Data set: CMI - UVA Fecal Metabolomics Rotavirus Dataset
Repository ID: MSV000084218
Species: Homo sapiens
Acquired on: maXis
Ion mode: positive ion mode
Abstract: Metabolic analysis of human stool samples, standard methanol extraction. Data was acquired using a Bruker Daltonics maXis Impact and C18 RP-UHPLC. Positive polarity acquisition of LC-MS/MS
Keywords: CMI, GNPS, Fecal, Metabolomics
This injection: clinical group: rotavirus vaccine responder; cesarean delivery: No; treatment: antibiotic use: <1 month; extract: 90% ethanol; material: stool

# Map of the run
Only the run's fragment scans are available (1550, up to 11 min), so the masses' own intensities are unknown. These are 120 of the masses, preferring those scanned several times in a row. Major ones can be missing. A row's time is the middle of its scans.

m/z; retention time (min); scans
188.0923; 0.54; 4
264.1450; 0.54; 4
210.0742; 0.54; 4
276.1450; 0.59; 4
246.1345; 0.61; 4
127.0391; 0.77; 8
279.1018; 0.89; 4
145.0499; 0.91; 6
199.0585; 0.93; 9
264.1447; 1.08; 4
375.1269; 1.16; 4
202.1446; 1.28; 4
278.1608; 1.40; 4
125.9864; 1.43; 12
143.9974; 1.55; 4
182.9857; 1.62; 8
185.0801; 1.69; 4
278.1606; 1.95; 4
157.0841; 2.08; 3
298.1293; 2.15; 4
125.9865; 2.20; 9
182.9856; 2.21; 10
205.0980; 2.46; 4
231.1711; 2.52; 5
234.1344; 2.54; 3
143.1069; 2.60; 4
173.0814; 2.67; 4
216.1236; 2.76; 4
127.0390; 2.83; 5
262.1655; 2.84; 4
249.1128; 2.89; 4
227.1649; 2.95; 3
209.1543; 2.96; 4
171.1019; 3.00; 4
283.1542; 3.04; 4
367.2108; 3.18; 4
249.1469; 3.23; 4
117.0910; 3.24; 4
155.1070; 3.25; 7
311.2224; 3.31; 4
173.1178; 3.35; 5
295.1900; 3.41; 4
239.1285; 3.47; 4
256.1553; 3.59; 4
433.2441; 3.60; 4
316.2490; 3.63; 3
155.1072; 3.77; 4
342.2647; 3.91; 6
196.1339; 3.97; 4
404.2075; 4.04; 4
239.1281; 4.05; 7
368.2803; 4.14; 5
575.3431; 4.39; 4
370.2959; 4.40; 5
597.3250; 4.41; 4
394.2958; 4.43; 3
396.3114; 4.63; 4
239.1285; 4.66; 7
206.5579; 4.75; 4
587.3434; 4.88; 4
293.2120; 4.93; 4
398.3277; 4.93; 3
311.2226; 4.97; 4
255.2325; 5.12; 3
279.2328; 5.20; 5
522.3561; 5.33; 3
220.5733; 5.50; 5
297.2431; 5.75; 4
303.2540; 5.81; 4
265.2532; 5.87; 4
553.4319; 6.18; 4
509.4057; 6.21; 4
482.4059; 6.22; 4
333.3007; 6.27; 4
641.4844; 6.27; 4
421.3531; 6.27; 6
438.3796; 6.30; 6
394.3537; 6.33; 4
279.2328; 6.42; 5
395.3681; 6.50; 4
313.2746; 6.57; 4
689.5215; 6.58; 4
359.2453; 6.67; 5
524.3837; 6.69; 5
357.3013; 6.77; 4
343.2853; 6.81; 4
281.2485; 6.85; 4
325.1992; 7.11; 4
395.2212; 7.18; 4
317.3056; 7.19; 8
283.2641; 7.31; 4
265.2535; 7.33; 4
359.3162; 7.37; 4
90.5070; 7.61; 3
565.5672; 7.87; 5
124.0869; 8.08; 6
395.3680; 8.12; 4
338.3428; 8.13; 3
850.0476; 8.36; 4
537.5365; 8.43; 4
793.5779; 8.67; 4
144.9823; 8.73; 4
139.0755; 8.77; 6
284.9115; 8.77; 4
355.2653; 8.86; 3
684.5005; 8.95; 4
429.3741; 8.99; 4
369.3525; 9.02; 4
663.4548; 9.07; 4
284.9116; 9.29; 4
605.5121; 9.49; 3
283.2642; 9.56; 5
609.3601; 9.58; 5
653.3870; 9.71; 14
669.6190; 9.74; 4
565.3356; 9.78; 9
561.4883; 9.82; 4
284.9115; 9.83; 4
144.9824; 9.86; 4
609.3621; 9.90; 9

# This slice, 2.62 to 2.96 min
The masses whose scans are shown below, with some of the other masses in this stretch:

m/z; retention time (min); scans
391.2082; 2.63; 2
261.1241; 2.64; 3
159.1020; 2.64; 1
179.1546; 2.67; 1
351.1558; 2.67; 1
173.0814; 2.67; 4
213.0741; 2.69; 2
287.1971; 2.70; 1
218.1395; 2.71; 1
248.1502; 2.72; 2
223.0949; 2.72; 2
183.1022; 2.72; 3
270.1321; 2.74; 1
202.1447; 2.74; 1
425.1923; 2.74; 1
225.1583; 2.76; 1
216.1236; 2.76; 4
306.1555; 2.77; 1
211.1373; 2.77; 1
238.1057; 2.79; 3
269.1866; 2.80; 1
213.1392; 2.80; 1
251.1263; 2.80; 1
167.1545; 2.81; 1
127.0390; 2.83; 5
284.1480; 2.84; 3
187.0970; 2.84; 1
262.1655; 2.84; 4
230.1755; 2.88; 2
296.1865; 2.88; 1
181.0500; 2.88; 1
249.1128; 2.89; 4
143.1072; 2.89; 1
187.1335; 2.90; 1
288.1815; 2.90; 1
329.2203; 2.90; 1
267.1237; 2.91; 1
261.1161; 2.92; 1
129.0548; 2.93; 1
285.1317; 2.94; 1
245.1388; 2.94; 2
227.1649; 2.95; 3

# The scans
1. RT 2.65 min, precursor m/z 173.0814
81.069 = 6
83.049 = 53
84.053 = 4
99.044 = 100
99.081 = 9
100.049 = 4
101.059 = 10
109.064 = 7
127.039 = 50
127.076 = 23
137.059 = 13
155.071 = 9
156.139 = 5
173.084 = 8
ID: C8H13O4+; most likely C8H12O4 as [M+H]+. No structure assigned. (p = 0.90).
Assigned peaks:
81.069 C6H9+ loss of C2H4O4
83.049 C5H7O+ loss of C3H6O3
99.044 C5H7O2+ loss of C3H6O2
99.081 C6H11O+ loss of C2H2O3
109.064 C7H9O+ loss of CH2O2 + H2O
127.039 C6H7O3+ loss of C2H6O
127.076 C7H11O2+ loss of CH2O2
137.059 C8H9O2+ loss of 2 H2O
155.071 C8H11O3+ loss of H2O

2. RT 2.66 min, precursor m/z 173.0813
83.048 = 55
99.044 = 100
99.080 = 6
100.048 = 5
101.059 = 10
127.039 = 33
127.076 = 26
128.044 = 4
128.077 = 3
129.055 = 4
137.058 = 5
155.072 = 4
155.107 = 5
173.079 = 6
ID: C8H13O4+; most likely C8H12O4 as [M+H]+. No structure assigned. (p = 0.93).
Assigned peaks:
83.048 C5H7O+ loss of C3H6O3
99.044 C5H7O2+ loss of C3H6O2
99.080 C6H11O+ loss of C2H2O3
101.059 C5H9O2+ loss of C3H4O2
127.039 C6H7O3+ loss of C2H6O
127.076 C7H11O2+ loss of CH2O2
129.055 C6H9O3+ loss of C2H4O
173.079 precursor

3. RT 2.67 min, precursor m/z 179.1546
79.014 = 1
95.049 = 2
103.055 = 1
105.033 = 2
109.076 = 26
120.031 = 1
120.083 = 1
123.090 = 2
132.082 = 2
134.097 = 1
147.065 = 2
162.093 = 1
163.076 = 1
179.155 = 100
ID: C11H19N2+; most likely C11H18N2 as [M+H]+. No structure assigned. (p = 0.94).
Assigned peaks:
109.076 C6H9N2+ loss of C5H10
134.097 C9H12N+ loss of C2H7N
179.155 precursor

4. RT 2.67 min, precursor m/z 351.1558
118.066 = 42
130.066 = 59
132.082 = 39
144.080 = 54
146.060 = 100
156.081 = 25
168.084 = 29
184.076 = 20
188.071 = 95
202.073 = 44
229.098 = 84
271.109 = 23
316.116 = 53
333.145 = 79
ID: C17H23N2O6+; most likely C17H22N2O6 as [M+H]+. No structure assigned. (p = 0.96).
Assigned peaks:
118.066 C8H8N+
130.066 C9H8N+
132.082 C9H10N+
144.080 C10H10N+
146.060 C9H8NO+
156.081 C11H10N+
184.076 C12H10NO+
188.071 C11H10NO2+
229.098 C13H13N2O2+
333.145 C17H21N2O5+ loss of H2O

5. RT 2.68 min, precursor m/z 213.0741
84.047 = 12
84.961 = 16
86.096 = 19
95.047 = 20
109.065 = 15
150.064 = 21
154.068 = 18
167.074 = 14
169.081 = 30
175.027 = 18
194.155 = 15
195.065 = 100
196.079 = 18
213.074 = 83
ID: Low-mass fragments fit 109.065 C7H9O+. No formula scored well. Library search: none.

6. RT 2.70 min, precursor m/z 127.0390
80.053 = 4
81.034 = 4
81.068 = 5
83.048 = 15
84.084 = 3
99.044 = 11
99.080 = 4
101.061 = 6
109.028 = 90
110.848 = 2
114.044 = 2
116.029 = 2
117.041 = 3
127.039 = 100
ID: Composition C6H7O3+; not identified further. A better scan would help confirm this. (p = 0.97).
Assigned peaks:
81.034 C5H5O+ loss of CH2O2
99.044 C5H7O2+ loss of CO
109.028 C6H5O2+ loss of H2O
127.039 precursor

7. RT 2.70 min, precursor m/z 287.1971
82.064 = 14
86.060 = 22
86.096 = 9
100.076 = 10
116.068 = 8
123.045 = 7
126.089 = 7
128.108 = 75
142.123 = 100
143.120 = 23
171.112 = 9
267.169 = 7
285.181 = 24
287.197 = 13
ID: C14H27N2O4+; most likely C14H26N2O4 as [M+H]+. No structure assigned. (p = 0.90). Likely class: Carboxylic acids and derivatives. A better scan would help confirm this.
Assigned peaks:
82.064 C5H8N+
86.060 C4H8NO+
86.096 C5H12N+
100.076 C5H10NO+
123.045 C7H7O2+
128.108 C7H14NO+
142.123 C8H16NO+
171.112 C8H15N2O2+
287.197 precursor

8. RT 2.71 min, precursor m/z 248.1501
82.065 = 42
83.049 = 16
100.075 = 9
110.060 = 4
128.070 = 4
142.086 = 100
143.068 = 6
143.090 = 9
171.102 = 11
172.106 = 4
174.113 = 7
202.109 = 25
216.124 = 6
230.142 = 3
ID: C11H22NO5+; most likely C11H21NO5 as [M+H]+. No structure assigned. (p = 0.96). Likely class: Carboxylic acids and derivatives.
Assigned peaks:
82.065 C5H8N+
83.049 C5H7O+
100.075 C5H10NO+
110.060 C6H8NO+
142.086 C7H12NO2+
171.102 C9H15O3+ loss of C2H7NO2
174.113 C8H16NO3+ loss of C3H6O2
202.109 C9H16NO4+ loss of C2H6O
216.124 C10H18NO4+ loss of CH4O

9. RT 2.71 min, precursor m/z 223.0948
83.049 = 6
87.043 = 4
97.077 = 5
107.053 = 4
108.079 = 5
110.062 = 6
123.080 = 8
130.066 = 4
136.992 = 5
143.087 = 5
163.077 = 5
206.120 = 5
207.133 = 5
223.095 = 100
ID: Tentative composition C10H16NaO4+.

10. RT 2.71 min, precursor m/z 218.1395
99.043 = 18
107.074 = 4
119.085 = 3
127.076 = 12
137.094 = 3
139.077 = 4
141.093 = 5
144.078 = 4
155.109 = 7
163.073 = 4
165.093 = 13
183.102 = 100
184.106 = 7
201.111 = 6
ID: C10H20NO4+; most likely C10H16O4 as [M+NH4]+. No structure assigned. A better scan would help confirm this. (p = 0.92).
Possible structures for C10H16O4 [M+NH4]+ (probability):
6,9-dioxo-decanoic acid, CC(=O)CCC(=O)CCCCC(=O)O, p=16%
something else, p=84%
Assigned peaks:
183.102 C10H15O3+ loss of H2O + NH3
201.111 C10H17O4+ loss of NH3

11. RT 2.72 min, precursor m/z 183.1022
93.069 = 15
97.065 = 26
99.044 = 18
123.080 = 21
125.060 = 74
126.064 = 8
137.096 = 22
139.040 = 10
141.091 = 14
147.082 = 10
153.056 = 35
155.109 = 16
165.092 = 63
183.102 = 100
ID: C10H15O3+; most likely C10H14O3 as [M+H]+. No structure assigned. (p = 0.87).
Assigned peaks:
93.069 C7H9+ loss of C3H6O3
97.065 C6H9O+ loss of C4H6O2
99.044 C5H7O2+ loss of C5H8O
123.080 C8H11O+ loss of C2H4O2
125.060 C7H9O2+ loss of C3H6O
137.096 C9H13O+ loss of CH2O2
139.040 C7H7O3+ loss of C3H8
141.091 C8H13O2+ loss of C2H2O
183.102 precursor

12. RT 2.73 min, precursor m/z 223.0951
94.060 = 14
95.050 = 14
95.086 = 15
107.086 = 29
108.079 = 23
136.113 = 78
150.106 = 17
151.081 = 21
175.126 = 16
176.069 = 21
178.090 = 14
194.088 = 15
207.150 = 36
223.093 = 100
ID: Appears at about the same time as scan 10, and the two masses fit one molecule, C10H16O4, as [M+NH4]+ there and [M+Na]+ here. That would make the ion C10H16NaO4+.

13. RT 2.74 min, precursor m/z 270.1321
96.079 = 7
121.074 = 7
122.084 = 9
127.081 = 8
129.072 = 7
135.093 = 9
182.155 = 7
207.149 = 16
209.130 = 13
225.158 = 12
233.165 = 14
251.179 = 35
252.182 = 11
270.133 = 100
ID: Elutes with scan 8, and the two masses fit one molecule, C11H21NO5, as [M+H]+ there and [M+Na]+ here. So this ion is probably C11H21NNaO5+.

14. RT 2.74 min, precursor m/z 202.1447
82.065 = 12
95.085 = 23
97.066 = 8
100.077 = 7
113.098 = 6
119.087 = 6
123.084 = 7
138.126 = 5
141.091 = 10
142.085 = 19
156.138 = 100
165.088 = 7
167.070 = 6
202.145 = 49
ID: Composition C10H20NO3+; not identified further. (p = 0.98). Likely class: Carboxylic acids and derivatives.
Assigned peaks:
82.065 C5H8N+
95.085 C7H11+
97.066 C6H9O+
141.091 C8H13O2+ loss of C2H7NO
142.085 C7H12NO2+ loss of C3H8O
156.138 C9H18NO+ loss of CH2O2
202.145 precursor

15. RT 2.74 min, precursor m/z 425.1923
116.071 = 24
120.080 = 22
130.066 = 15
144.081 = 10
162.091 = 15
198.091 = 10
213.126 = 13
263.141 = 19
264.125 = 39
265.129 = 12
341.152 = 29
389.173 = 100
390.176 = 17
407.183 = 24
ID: C20H29N2O8+; most likely C20H28N2O8 as [M+H]+. No structure assigned.

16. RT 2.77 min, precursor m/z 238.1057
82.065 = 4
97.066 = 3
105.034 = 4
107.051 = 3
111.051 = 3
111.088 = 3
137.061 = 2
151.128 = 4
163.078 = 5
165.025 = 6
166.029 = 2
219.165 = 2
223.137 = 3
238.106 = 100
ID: Composition C10H17NNaO4+; not identified further. Another ion of the same compound would help confirm this.

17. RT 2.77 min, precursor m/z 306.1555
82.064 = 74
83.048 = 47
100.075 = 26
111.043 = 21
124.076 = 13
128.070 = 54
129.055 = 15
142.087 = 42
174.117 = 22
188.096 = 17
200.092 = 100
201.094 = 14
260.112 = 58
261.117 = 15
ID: Tentative composition C13H24NO7+. A better scan would help confirm this. (p = 0.80).
Assigned peaks:
82.064 C5H8N+
83.048 C5H7O+
111.043 C6H7O2+
124.076 C7H10NO+
128.070 C6H10NO2+
129.055 C6H9O3+
142.087 C7H12NO2+
200.092 C9H14NO4+

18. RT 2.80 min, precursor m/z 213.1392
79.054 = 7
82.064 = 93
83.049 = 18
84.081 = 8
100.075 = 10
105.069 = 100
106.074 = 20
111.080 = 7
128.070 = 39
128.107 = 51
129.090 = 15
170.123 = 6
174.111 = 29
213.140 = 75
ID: Composition C14H17N2+; not identified further. (p = 0.99).
Possible structures for C14H17N2 [M]+ (probability):
4-methyl-1-[(3-methylphenyl)methyl]pyridin-1-ium-2-amine, Cc1cccc(C[n+]2ccc(C)cc2N)c1, p=12%
3-methyl-1-[(3-methylphenyl)methyl]pyridin-1-ium-2-amine, Cc1cccc(C[n+]2cccc(C)c2N)c1, p=11%
5-methyl-1-[(3-methylphenyl)methyl]pyridin-1-ium-2-amine, Cc1cccc(C[n+]2cc(C)ccc2N)c1, p=7%
something else, p=70%
Assigned peaks:
79.054 C6H7+
82.064 C5H8N+
84.081 C5H10N+
105.069 C8H9+
213.140 precursor

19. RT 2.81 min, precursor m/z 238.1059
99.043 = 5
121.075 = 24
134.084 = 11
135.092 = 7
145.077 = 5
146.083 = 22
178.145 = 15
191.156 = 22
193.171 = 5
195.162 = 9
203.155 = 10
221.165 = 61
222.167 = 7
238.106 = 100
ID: Composition C10H17NNaO4+; not identified further. Another ion of the same compound would help confirm this. Some main peaks are unassigned, so the spectrum may be mixed.

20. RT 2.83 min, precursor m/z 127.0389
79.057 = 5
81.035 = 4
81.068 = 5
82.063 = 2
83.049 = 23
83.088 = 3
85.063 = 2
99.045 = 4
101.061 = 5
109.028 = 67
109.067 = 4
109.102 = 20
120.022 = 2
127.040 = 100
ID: Composition C6H7O3+; not identified further. A better scan would help confirm this. (p = 0.94).
Assigned peaks:
83.049 C5H7O+ loss of CO2
109.028 C6H5O2+ loss of H2O
127.040 precursor

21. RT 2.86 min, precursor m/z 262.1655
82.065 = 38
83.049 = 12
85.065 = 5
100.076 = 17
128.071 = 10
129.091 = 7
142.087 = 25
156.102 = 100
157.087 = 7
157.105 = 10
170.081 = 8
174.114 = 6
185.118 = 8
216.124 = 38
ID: C12H24NO5+; most likely C12H23NO5 as [M+H]+. No structure assigned. (p = 1.00). Likely class: Carboxylic acids and derivatives.
Assigned peaks:
82.065 C5H8N+
83.049 C5H7O+
85.065 C5H9O+
100.076 C5H10NO+
128.071 C6H10NO2+
129.091 C7H13O2+
142.087 C7H12NO2+
156.102 C8H14NO2+

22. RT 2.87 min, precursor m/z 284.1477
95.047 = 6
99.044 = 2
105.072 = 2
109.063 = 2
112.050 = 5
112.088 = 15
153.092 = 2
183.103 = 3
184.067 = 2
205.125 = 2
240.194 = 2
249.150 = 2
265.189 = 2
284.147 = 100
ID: Comes out with scan 21, and together they fit one molecule, C12H23NO5, as [M+H]+ there and [M+Na]+ here. Going by this scan only: Low-mass fragments fit 112.050 C4H6N3O+, 99.044 C5H7O2+. No formula scored well. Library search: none.

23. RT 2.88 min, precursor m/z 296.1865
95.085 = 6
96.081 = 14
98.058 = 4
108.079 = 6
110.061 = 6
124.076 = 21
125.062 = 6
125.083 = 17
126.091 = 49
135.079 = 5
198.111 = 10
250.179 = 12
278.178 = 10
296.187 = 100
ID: Composition C16H26NO4+; not identified further. (p = 0.99).
Assigned peaks:
95.085 C7H11+
96.081 C6H10N+
110.061 C6H8NO+
124.076 C7H10NO+
126.091 C7H12NO+
296.187 precursor

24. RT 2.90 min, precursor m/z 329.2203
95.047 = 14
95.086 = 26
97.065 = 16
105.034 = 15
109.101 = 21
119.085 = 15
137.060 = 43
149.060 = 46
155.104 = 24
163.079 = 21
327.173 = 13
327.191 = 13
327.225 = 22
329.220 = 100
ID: Tentative composition C15H29N4O4+. A better scan would help confirm this. (p = 0.67).
Assigned peaks:
95.047 C4H5N3+•
95.086 C7H11+
97.065 C6H9O+
105.034 C7H5O+
109.101 C8H13+
119.085 C9H11+
137.060 C8H9O2+
149.060 C9H9O2+
329.220 precursor

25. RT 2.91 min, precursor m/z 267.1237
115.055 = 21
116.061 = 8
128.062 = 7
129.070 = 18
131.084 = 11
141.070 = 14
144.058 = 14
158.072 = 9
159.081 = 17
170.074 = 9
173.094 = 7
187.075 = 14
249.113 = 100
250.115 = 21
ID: C14H19O5+; most likely C14H18O5 as [M+H]+. No structure assigned. (p = 0.95).
Assigned peaks:
115.055 C9H7+
129.070 C10H9+
141.070 C11H9+
144.058 C10H8O+•
159.081 C11H11O+
187.075 C12H11O2+
249.113 C14H17O4+ loss of H2O

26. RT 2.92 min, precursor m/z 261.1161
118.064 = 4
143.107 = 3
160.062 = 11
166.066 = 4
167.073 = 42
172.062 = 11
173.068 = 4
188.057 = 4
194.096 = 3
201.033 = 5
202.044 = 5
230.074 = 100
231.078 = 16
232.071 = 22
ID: Tentatively 3-(4-chlorophenyl)-N-methyl-3-pyridin-2-ylpropan-1-amine, CNCCC(c1ccc(Cl)cc1)c1ccccn1 (C15H17ClN2, [M+H]+). (p = 0.66). Likely class: Benzene and substituted derivatives.
Possible structures for C15H17ClN2 [M+H]+ (probability):
3-(4-chlorophenyl)-N-methyl-3-pyridin-2-ylpropan-1-amine, CNCCC(c1ccc(Cl)cc1)c1ccccn1, p=66%
something else, p=34%
Assigned peaks:
167.073 C12H9N+•
230.074 C14H13ClN+ loss of CH5N

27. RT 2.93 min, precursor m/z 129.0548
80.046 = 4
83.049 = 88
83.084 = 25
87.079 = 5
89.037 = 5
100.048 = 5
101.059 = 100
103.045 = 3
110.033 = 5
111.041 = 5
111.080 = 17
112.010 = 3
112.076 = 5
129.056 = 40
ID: Composition C6H9O3+; not identified further. (p = 1.00).
Assigned peaks:
83.049 C5H7O+ loss of CH2O2
101.059 C5H9O2+ loss of CO
129.056 precursor

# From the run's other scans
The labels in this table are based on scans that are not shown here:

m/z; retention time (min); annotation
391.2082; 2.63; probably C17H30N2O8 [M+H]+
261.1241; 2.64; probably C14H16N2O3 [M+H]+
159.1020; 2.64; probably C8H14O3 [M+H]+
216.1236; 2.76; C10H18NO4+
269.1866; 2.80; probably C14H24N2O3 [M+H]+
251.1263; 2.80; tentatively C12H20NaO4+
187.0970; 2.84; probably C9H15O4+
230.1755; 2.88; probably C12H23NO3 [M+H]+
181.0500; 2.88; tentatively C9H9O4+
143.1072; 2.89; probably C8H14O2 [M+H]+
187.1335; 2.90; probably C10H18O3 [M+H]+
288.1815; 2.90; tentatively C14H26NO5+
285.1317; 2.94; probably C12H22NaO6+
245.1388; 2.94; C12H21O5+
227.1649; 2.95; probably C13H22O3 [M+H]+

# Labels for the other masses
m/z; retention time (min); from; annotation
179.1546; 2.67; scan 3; probably C11H18N2 [M+H]+
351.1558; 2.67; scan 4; probably C17H22N2O6 [M+H]+
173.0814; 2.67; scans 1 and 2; probably C8H12O4 [M+H]+
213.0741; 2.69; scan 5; no label
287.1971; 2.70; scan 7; probably C14H26N2O4 [M+H]+
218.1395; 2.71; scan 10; probably C10H16O4 [M+NH4]+
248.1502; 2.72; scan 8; probably C11H21NO5 [M+H]+
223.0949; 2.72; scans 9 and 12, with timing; probably [M+Na]+ of the molecule that gives 218.1395 (C10H16O4)
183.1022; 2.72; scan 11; probably C10H14O3 [M+H]+
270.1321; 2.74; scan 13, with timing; probably [M+Na]+ of the molecule that gives 248.1502 (C11H21NO5)
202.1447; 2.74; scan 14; C10H20NO3+
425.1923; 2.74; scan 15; probably C20H28N2O8 [M+H]+
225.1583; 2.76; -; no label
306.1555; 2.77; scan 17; tentatively C13H24NO7+
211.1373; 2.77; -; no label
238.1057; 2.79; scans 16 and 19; probably C10H17NNaO4+
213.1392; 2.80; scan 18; C14H17N2+
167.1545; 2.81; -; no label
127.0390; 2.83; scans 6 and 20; probably C6H7O3+
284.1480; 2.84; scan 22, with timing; probably [M+Na]+ of the molecule that gives 262.1655 (C12H23NO5)
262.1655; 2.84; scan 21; probably C12H23NO5 [M+H]+
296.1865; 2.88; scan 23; C16H26NO4+
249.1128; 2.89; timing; probably [M+H-H2O]+ of the molecule that gives 267.1237 (C14H18O5)
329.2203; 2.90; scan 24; tentatively C15H29N4O4+
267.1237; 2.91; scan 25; probably C14H18O5 [M+H]+
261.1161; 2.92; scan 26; tentatively 3-(4-chlorophenyl)-N-methyl-3-pyridin-2-ylpropan-1-amine, C15H17ClN2 [M+H]+
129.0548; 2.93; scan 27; C6H9O3+

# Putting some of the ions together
- At 2.71 min, 2 masses probably come from one molecule, C10H16O4: 218.1395 [M+NH4]+ and 223.0949 [M+Na]+.
- At 2.72 min, 2 masses probably come from one molecule, C11H21NO5: 248.1502 [M+H]+ and 270.1321 [M+Na]+.
- At 2.84 min, 2 masses probably come from one molecule, C12H23NO5: 262.1655 [M+H]+ and 284.1480 [M+Na]+.
- At 2.91 min, 2 masses probably come from one molecule, C14H18O5: 267.1237 [M+H]+ and 249.1128 [M+H-H2O]+.